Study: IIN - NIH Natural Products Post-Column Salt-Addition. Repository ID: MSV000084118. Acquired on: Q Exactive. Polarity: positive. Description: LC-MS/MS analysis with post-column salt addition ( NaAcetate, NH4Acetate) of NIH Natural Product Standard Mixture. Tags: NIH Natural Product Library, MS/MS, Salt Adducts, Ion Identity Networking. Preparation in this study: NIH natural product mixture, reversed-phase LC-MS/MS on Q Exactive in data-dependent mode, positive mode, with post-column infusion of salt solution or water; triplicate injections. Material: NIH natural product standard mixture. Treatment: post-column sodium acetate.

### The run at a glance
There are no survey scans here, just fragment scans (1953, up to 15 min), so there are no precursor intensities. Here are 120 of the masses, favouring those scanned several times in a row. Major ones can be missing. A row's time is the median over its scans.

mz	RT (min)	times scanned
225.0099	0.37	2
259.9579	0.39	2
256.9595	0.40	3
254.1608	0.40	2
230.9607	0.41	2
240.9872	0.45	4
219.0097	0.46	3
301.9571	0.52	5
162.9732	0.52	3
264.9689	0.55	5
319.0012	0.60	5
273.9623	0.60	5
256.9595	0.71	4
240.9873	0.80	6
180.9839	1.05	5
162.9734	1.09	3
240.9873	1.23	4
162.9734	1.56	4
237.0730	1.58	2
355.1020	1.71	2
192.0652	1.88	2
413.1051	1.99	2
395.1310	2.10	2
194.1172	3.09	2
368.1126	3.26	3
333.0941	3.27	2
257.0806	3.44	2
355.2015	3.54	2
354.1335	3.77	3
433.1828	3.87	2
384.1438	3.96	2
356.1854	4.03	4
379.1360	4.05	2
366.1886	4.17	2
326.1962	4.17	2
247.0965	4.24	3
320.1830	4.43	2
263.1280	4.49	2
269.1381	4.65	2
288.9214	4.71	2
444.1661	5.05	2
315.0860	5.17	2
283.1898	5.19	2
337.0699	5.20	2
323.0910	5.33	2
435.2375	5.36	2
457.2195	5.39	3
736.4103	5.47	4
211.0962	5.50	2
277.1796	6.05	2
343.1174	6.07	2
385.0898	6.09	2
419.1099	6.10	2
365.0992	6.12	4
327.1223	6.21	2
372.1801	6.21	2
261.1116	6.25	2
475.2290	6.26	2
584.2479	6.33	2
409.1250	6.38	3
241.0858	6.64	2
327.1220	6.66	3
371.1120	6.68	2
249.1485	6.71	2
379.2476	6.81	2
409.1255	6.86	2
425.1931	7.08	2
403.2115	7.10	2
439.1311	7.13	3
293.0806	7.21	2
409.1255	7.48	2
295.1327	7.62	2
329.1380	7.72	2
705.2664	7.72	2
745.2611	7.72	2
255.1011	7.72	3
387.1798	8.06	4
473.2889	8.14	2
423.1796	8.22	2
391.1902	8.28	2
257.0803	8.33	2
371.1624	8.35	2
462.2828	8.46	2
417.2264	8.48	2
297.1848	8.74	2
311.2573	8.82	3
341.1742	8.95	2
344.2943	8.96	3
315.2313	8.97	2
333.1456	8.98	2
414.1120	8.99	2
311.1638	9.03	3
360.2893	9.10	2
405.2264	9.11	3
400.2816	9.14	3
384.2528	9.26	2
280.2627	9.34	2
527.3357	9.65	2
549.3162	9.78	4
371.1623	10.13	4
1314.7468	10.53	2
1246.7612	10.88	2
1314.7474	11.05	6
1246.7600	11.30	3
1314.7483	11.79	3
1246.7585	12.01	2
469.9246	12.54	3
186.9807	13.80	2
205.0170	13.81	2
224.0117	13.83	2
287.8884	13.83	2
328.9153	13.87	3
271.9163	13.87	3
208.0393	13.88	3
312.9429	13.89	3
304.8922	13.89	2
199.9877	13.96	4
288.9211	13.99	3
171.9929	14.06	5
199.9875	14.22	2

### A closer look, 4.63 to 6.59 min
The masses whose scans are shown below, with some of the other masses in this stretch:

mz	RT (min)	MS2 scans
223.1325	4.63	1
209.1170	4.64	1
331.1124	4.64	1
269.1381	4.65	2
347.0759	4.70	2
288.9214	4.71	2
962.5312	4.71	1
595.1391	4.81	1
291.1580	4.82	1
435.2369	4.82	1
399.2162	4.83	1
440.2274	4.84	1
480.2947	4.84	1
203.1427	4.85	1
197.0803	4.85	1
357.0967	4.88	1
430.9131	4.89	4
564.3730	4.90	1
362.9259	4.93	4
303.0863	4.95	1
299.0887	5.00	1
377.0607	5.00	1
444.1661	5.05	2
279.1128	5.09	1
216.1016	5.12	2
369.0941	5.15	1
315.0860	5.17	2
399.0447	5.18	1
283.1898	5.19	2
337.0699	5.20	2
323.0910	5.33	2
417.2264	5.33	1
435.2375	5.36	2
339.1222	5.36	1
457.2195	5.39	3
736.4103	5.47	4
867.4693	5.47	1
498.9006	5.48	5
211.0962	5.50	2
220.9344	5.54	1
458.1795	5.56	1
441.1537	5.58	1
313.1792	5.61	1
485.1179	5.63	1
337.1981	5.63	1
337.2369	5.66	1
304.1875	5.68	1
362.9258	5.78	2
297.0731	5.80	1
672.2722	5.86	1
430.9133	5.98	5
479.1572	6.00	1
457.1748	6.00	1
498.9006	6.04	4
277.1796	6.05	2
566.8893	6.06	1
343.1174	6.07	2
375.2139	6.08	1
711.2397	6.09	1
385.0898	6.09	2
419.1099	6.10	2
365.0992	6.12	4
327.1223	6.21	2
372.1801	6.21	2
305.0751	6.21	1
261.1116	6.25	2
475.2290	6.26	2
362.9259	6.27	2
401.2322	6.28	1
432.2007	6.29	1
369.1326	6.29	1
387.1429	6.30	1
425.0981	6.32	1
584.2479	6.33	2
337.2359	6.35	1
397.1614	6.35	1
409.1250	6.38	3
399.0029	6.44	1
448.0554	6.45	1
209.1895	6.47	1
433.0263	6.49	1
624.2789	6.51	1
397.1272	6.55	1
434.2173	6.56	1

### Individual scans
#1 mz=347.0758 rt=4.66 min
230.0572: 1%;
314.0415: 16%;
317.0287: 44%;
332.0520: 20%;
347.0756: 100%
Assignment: Ion formula C17H15O8+; adduct and structure open. Estimated probability 1.00. Likely class: Flavonoids.
Annotated peaks: 314.0415: C16H10O7+• | 317.0287: C15H9O8+ (loss of C2H6) | 332.0520: C16H12O8+• | 347.0756: C17H15O8+ precursor

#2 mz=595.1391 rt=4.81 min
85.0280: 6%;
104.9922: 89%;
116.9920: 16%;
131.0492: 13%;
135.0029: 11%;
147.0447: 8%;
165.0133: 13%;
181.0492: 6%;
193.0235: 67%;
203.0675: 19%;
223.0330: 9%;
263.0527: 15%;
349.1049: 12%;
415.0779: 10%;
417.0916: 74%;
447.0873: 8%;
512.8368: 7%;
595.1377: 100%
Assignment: Not annotated.

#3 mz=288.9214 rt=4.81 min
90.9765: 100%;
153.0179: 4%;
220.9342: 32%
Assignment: Reads as inorganic or metal-containing ion. Estimated probability 0.65.

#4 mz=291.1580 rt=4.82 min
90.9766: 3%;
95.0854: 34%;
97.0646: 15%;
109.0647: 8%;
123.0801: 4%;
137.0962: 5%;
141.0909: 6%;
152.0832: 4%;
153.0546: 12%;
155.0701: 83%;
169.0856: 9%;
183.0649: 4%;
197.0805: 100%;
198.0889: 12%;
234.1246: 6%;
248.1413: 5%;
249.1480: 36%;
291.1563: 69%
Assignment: Precursor loses C2H2O to 249.1480. Formula candidates: C17H23O4+, score 0.40.

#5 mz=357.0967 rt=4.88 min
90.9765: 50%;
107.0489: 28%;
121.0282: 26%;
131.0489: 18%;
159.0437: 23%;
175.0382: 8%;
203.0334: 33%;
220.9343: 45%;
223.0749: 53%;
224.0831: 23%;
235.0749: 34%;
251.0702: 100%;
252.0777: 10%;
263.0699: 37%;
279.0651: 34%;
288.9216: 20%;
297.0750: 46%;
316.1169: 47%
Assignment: [M+H]+ of C19H16O7; best candidate, uncertain: Butyrolactone II, COC(=O)C1(Cc2ccc(O)cc2)OC(=O)C(O)=C1c1ccc(O)cc1. Estimated probability 0.55.
Annotated peaks: 107.0489: C7H7O+ | 121.0282: C7H5O2+ | 131.0489: C9H7O+ | 159.0437: C10H7O2+ (loss of C9H10O5) | 175.0382: C10H7O3+ (loss of C9H10O4) | 203.0334: C11H7O4+ (loss of C8H10O3) | 223.0749: C15H11O2+ (loss of C4H6O5) | 224.0831: C15H12O2+• | 235.0749: C16H11O2+ (loss of C3H6O5) | 251.0702: C16H11O3+ (loss of C3H6O4) | 263.0699: C17H11O3+ (loss of C2H6O4) | 279.0651: C17H11O4+ (loss of C2H6O3) | 297.0750: C17H13O5+ (loss of C2H4O2)
Possible structures for C19H16O7 [M+H]+ (probability): Butyrolactone II, COC(=O)C1(Cc2ccc(O)cc2)OC(=O)C(O)=C1c1ccc(O)cc1 0.55 | tylopilusin D, COC(=O)C1(O)C(c2ccc(O)cc2)=C(O)C(=O)C1c1ccc(O)cc1 0.06 | not listed 0.39

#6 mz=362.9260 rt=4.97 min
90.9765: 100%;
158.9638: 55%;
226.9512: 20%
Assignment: Reads as salt cluster ion. Estimated probability 0.94.

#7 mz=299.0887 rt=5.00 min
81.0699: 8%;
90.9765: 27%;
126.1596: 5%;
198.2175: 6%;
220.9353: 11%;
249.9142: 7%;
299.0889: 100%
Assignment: Ion formula C15H16NaO5+; adduct and structure open. Another ion of the same compound would help confirm this.

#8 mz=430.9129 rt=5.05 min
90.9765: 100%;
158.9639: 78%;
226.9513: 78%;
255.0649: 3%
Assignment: Reads as salt cluster ion. Estimated probability 0.84.

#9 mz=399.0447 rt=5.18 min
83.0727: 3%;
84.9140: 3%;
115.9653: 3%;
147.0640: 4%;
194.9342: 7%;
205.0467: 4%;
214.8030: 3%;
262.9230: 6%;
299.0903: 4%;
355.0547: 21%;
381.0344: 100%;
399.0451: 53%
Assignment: Precursor loses H2O to 381.0344, CO2 to 355.0547.

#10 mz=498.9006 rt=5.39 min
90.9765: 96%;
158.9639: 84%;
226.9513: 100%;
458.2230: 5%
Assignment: Reads as salt cluster ion. Estimated probability 0.96.

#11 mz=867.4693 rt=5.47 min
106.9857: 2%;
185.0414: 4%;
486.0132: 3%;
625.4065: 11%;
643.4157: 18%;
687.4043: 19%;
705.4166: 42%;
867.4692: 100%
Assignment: Likely Cyclopassifloside III, CC(CCC(O)(COC1OC(CO)C(O)C(O)C1O)C(C)C)C1CCC2(C)C3CCC4C(C)(C(=O)OC5OC(CO)C(O)C(O)C5O)C(O)CC(O)C45CC35CCC12C or a close isomer (C43H72O16, [M+Na]+). Estimated probability 0.77.
Annotated peaks: 185.0414: C6H10NaO5+ | 625.4065: C36H58NaO7+ | 643.4157: C36H60NaO8+ | 705.4166: C37H62NaO11+ (loss of C6H10O5) | 867.4692: C43H72NaO16+ precursor
Possible structures for C43H72O16 [M+Na]+ (probability): Cyclopassifloside III, CC(CCC(O)(COC1OC(CO)C(O)C(O)C1O)C(C)C)C1CCC2(C)C3CCC4C(C)(C(=O)OC5OC(CO)C(O)C(O)C5O)C(O)CC(O)C45CC35CCC12C 0.20 | not listed 0.80

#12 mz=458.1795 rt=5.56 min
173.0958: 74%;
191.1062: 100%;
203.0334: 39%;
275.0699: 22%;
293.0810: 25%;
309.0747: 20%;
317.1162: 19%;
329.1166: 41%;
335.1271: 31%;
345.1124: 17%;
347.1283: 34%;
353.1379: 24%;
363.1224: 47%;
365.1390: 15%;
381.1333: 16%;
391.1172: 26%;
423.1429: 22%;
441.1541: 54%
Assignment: Putatively Butyrolactone III (C24H24O8, [M+NH4]+): O=C1OC(Cc2ccc(O)c(CC3OC3(C)C)c2)(C(=O)OC)C(c2ccc(O)cc2)=C1O. Belongs to Lipids and lipid-like molecules / Fatty Acyls.
Annotated peaks: 173.0958: C12H13O+ | 191.1062: C12H15O2+ (piece *Cc1ccc(O)c(CC2OC2(C)C)c1) | 203.0334: C11H7O4+ | 293.0810: C18H13O4+ (loss of C6H15NO4) | 309.0747: C18H13O5+ (loss of C6H15NO3) | 317.1162: C21H17O3+ | 329.1166: C22H17O3+ | 335.1271: C21H19O4+ (loss of C3H9NO4) | 345.1124: C22H17O4+ | 347.1283: C22H19O4+ | 353.1379: C21H21O5+ (loss of C3H7NO3) | 363.1224: C22H19O5+ | 365.1390: C22H21O5+ (loss of C2H7NO3) | 381.1333: C22H21O6+ (loss of C2H7NO2) | 391.1172: C23H19O6+ | 423.1429: C24H23O7+ (loss of H2O + NH3) | 441.1541: C24H25O8+ (loss of NH3)

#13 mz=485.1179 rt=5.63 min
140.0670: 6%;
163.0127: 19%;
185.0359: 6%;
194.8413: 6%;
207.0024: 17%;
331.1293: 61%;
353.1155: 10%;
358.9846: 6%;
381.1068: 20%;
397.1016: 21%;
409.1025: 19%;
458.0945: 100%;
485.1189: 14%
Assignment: Elutes with scan 12, and together they fit one molecule, C24H24O8, as [M+NH4]+ there and [M+2Na-H]+ here. Going by this scan only: Formula candidates: C20H27ClNaO10+, score 0.36.

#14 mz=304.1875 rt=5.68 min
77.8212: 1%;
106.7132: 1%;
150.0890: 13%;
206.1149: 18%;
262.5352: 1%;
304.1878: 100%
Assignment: Likely formula C16H27NO3 ([M+Na]+, ion C16H27NNaO3+). Estimated probability 0.80.
Annotated peaks: 150.0890: C7H13NNaO+ (loss of C9H14O2) | 206.1149: C10H17NNaO2+ (loss of C6H10O) | 304.1878: C16H27NNaO3+ precursor

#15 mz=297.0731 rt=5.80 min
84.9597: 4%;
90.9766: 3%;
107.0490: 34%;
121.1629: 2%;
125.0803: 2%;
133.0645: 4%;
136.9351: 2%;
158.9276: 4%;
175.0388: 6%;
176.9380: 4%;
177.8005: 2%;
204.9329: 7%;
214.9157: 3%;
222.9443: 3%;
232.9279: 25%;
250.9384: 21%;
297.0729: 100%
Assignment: Reads as inorganic or metal-containing ion. Estimated probability 0.80.

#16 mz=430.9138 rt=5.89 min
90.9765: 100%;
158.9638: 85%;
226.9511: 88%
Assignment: Reads as salt cluster ion. Estimated probability 0.84.

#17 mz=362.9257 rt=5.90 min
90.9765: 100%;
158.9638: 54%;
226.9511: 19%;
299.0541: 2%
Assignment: Reads as salt cluster ion. Estimated probability 0.80.

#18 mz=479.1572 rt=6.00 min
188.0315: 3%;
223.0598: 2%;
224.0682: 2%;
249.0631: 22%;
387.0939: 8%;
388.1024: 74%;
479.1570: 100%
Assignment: Likely formula C27H24N2O5 ([M+Na]+, ion C27H24N2NaO5+). Estimated probability 0.87.
Annotated peaks: 249.0631: C13H10N2NaO2+ | 387.0939: C20H16N2NaO5+ (loss of C7H8) | 388.1024: C20H17N2NaO5+• | 479.1570: C27H24N2NaO5+ precursor

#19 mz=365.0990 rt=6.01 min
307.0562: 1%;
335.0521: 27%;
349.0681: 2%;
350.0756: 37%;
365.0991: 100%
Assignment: Tentatively 6-Demethoxytangeretin, COc1ccc(-c2cc(=O)c3c(OC)cc(OC)c(OC)c3o2)cc1 or a related isomer (C19H18O6, [M+Na]+). Estimated probability 0.61. Likely class: Flavonoids.
Annotated peaks: 335.0521: C17H12NaO6+ (loss of C2H6) | 349.0681: C18H14NaO6+ (loss of CH4) | 350.0756: C18H15NaO6+• | 365.0991: C19H18NaO6+ precursor

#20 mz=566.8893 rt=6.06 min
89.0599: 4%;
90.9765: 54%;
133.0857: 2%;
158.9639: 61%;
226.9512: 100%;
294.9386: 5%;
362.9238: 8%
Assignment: Reads as salt cluster ion. Estimated probability 0.80.

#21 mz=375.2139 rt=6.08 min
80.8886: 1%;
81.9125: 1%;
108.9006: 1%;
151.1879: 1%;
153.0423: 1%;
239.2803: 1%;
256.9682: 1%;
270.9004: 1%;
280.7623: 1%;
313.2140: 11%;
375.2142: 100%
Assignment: Best ion formula, uncertain: C20H32NaO5+. Estimated probability 0.90.
Annotated peaks: 313.2140: C19H30NaO2+ (loss of CH2O3) | 375.2142: C20H32NaO5+ precursor

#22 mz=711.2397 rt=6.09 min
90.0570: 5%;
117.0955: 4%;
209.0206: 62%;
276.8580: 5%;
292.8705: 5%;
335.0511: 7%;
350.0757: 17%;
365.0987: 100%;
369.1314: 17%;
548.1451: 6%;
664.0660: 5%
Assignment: Formula candidates: C38H40NaO12+, score 0.50. Top candidate: [M+Na]+ of C38H40O12. Assuming C38H40NaO12+: fragment formulas: 369.1314 C19H22NaO6+, 365.0987 C19H18NaO6+, 335.0511 C17H12NaO6+, 209.0206 C11H6NaO3+.

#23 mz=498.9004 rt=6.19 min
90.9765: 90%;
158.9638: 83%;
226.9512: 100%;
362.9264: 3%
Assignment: Reads as salt cluster ion. Estimated probability 0.96.

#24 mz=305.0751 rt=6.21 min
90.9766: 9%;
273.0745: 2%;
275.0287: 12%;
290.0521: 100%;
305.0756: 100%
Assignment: Formula candidates: C15H14FN2O2S+, score 0.41.

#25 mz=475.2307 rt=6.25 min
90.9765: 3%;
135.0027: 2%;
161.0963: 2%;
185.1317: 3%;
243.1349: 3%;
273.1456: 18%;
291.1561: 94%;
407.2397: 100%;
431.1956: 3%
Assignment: Formula candidates: C24H36NaO8+, score 0.10.

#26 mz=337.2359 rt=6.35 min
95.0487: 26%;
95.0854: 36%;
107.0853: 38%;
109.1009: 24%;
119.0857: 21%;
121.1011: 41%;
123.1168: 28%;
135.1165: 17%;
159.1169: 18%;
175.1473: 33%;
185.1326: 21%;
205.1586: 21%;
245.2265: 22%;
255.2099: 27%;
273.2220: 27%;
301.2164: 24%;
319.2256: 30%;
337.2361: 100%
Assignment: Best ion formula, uncertain: C20H33O4+. A better scan would help confirm this. Estimated probability 0.79.
Annotated peaks: 95.0487: C6H7O+ | 95.0854: C7H11+ | 107.0853: C8H11+ | 109.1009: C8H13+ | 119.0857: C9H11+ | 121.1011: C9H13+ | 123.1168: C9H15+ | 135.1165: C10H15+ | 159.1169: C12H15+ (loss of C8H18O4) | 175.1473: C13H19+ (loss of C7H14O4) | 185.1326: C14H17+ | 205.1586: C14H21O+ (loss of C6H12O3) | 245.2265: C18H29+ (loss of C2H4O4) | 255.2099: C19H27+ | 301.2164: C20H29O2+ (loss of 2 H2O) | 319.2256: C20H31O3+ (loss of H2O) | 337.2361: C20H33O4+ precursor

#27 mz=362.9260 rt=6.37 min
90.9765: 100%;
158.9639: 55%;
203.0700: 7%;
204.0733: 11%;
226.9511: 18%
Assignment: Reads as salt cluster ion. Estimated probability 0.94.

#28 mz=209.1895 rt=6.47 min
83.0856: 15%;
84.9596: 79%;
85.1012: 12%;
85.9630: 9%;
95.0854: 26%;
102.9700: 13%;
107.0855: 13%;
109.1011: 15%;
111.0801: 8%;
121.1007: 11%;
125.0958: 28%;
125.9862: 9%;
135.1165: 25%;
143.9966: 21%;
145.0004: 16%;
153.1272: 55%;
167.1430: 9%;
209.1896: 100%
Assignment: Ion formula C14H25O+; adduct and structure open. Estimated probability 0.97.
Annotated peaks: 83.0856: C6H11+ (loss of C8H14O) | 85.1012: C6H13+ (loss of C8H12O) | 95.0854: C7H11+ (loss of C7H14O) | 107.0855: C8H11+ (loss of C6H14O) | 109.1011: C8H13+ (loss of C6H12O) | 111.0801: C7H11O+ (loss of C7H14) | 121.1007: C9H13+ (loss of C5H12O) | 125.0958: C8H13O+ (loss of C6H12) | 135.1165: C10H15+ (loss of C4H10O) | 153.1272: C10H17O+ (loss of C4H8) | 167.1430: C11H19O+ (loss of C3H6) | 209.1896: C14H25O+ precursor

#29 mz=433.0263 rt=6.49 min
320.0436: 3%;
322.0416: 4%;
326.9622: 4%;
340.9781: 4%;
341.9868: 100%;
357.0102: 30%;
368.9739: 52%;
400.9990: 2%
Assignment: Reads as inorganic or metal-containing ion. Estimated probability 0.80.

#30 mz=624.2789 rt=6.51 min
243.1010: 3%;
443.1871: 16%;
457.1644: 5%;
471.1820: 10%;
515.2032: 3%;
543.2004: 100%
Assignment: Likely formula C34H38O10 ([M+NH4]+, ion C34H42NO10+). Estimated probability 0.90.
Annotated peaks: 443.1871: C31H25NO2+• | 543.2004: C32H31O8+

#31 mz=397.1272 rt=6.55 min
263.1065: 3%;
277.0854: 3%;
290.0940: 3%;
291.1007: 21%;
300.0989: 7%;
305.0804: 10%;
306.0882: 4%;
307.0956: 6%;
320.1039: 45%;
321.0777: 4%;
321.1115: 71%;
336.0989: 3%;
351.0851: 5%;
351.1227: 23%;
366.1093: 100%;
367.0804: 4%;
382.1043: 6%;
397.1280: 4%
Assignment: Likely formula C22H20O7 ([M+H]+, ion C22H21O7+). Estimated probability 0.82. Likely class: Lignan lactones.
Annotated peaks: 291.1007: C19H15O3+ (loss of C3H6O4) | 305.0804: C19H13O4+ (loss of C3H8O3) | 307.0956: C19H15O4+ (loss of C3H6O3) | 320.1039: C20H16O4+• | 321.1115: C20H17O4+ (loss of C2H4O3) | 351.0851: C20H15O6+ (loss of C2H6O) | 351.1227: C21H19O5+ (loss of CH2O2) | 366.1093: C21H18O6+• | 367.0804: C20H15O7+ (loss of C2H6) | 397.1280: C22H21O7+ precursor
Possible structures (probability): COc1cc2c(c(OC)c1OC)-c1cc3c(cc1C=C1COC(=O)C1C2)OCO3 as [M+H]+ (in silico) 0.13 | COc1cc2c(c(OC)c1OC)-c1cc3c(cc1C(O)C1COC(=O)C1C2)OCO3 as [M+H-H2O]+ 0.07 | COc1cc2c(c(OC)c1OC)-c1cc3c(cc1C1C4COC(=O)C4C21)OCO3 as [M+H]+ 0.07 | COc1cc2c(c(OC)c1OC)-c1cc3c(cc1C=C1C(=O)OCC1C2)OCO3 as [M+H]+ (in silico) 0.04 | not listed 0.69

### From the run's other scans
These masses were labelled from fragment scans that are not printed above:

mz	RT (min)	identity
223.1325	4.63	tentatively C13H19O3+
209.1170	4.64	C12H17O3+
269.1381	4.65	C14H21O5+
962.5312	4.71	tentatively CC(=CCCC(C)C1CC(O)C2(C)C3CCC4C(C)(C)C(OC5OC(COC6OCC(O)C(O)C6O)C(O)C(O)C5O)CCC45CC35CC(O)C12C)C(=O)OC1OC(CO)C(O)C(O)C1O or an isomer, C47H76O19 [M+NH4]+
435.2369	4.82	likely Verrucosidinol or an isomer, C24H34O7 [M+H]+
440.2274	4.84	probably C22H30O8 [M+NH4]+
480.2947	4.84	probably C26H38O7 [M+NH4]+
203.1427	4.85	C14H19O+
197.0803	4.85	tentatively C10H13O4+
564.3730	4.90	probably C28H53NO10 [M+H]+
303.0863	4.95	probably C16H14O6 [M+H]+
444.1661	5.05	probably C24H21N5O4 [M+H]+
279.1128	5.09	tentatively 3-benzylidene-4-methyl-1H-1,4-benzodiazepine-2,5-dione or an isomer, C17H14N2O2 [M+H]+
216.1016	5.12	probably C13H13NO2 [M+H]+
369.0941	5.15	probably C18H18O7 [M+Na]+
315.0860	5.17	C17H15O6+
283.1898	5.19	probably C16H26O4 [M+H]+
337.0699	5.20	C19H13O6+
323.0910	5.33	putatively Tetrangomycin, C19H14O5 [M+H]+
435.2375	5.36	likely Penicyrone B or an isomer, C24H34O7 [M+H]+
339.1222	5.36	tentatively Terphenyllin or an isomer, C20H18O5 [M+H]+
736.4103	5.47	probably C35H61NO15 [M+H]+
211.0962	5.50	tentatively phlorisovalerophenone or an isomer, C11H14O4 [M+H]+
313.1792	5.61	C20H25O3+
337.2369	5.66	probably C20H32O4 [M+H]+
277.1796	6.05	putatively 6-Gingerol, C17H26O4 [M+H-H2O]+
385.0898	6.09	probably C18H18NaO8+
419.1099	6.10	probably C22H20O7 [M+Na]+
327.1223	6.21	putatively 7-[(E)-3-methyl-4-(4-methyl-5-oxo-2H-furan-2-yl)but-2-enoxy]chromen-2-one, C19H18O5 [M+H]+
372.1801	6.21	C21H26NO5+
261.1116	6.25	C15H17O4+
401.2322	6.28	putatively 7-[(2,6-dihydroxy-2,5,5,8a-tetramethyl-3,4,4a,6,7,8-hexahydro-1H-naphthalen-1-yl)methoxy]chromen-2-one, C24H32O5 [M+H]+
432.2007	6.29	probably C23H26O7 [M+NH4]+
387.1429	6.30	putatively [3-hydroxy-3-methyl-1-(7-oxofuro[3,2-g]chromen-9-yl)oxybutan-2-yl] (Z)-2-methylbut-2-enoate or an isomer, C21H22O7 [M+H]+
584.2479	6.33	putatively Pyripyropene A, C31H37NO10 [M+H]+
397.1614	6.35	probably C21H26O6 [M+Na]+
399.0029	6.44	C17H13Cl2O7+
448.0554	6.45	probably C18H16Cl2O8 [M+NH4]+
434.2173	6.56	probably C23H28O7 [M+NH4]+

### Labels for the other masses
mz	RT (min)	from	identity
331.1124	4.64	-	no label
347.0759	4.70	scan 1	C17H15O8+
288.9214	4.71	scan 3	probably an inorganic or metal-containing ion
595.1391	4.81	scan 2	no label
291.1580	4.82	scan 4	no label
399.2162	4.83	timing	probably [M+H-2H2O]+ of the molecule that gives 435.2369 (likely Verrucosidinol or an isomer)
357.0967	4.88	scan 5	tentatively Butyrolactone II, C19H16O7 [M+H]+
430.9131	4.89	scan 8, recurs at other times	probably a salt cluster ion (perhaps background, or a peak's tail)
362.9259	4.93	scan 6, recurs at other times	probably a salt cluster ion (perhaps background, or a peak's tail)
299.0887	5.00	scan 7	probably C15H16NaO5+
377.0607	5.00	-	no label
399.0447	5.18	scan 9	no label
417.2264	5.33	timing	probably [M+H-H2O]+ of the molecule that gives 435.2375 (likely Penicyrone B or an isomer)
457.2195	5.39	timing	probably [M+Na]+ of the molecule that gives 435.2375 (likely Penicyrone B or an isomer)
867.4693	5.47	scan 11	likely Cyclopassifloside III or an isomer, C43H72O16 [M+Na]+
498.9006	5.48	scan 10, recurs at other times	probably a salt cluster ion (perhaps background, or a peak's tail)
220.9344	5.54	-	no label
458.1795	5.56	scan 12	putatively Butyrolactone III, C24H24O8 [M+NH4]+
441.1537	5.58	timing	probably [M+H]+ of the molecule that gives 458.1795 (putatively Butyrolactone III)
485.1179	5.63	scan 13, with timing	probably [M+2Na-H]+ of the molecule that gives 458.1795 (putatively Butyrolactone III)
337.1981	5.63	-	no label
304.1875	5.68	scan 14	probably C16H27NO3 [M+Na]+
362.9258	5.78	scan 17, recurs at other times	probably a salt cluster ion (perhaps background, or a peak's tail)
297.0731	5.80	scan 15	probably an inorganic or metal-containing ion
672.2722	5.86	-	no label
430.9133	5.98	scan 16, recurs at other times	probably a salt cluster ion (perhaps background, or a peak's tail)
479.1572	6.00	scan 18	probably C27H24N2O5 [M+Na]+
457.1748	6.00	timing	probably [M+H]+ of the molecule that gives 479.1572 (C27H24N2O5)
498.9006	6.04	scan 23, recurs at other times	probably a salt cluster ion (perhaps background, or a peak's tail)
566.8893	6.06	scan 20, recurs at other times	probably a salt cluster ion (perhaps background, or a peak's tail)
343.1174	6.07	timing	probably [M+H]+ of the molecule that gives 365.0992 (tentatively 6-Demethoxytangeretin or an isomer)
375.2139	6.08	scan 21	tentatively C20H32NaO5+
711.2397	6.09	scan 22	no label
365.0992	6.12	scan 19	tentatively 6-Demethoxytangeretin or an isomer, C19H18O6 [M+Na]+
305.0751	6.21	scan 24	no label
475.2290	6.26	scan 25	no label
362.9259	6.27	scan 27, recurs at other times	probably a salt cluster ion (perhaps background, or a peak's tail)
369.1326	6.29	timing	probably [M+H-H2O]+ of the molecule that gives 387.1429 (C21H22O7)
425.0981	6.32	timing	probably [M+K]+ of the molecule that gives 387.1429 (C21H22O7)
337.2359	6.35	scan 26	tentatively C20H33O4+
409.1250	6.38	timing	probably [M+Na]+ of the molecule that gives 387.1429 (C21H22O7)
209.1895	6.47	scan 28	C14H25O+
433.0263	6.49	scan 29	probably an inorganic or metal-containing ion
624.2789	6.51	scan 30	probably C34H38O10 [M+NH4]+
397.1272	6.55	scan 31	probably C22H20O7 [M+H]+

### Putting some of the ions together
- At 4.82 min, 2 masses probably come from one molecule, likely Verrucosidinol or an isomer (C24H34O7): 435.2369 [M+H]+ and 399.2162 [M+H-2H2O]+.
- At 5.36 min, 3 masses probably come from one molecule, likely Penicyrone B or an isomer (C24H34O7): 435.2375 [M+H]+, 457.2195 [M+Na]+ and 417.2264 [M+H-H2O]+.
- At 5.56 min, 3 masses probably come from one molecule, putatively Butyrolactone III (C24H24O8): 458.1795 [M+NH4]+, 441.1537 [M+H]+ and 485.1179 [M+2Na-H]+.
- At 6.00 min, 2 masses probably come from one molecule, C27H24N2O5: 479.1572 [M+Na]+ and 457.1748 [M+H]+.
- At 6.12 min, 2 masses probably come from one molecule, tentatively 6-Demethoxytangeretin or an isomer (C19H18O6): 365.0992 [M+Na]+ and 343.1174 [M+H]+.
- At 6.30 min, 4 masses probably come from one molecule, putatively [3-hydroxy-3-methyl-1-(7-oxofuro[3,2-g]chromen-9-yl)oxybutan-2-yl] (Z)-2-methylbut-2-enoate or an isomer (C21H22O7): 387.1429 [M+H]+, 409.1250 [M+Na]+, 425.0981 [M+K]+ and 369.1326 [M+H-H2O]+.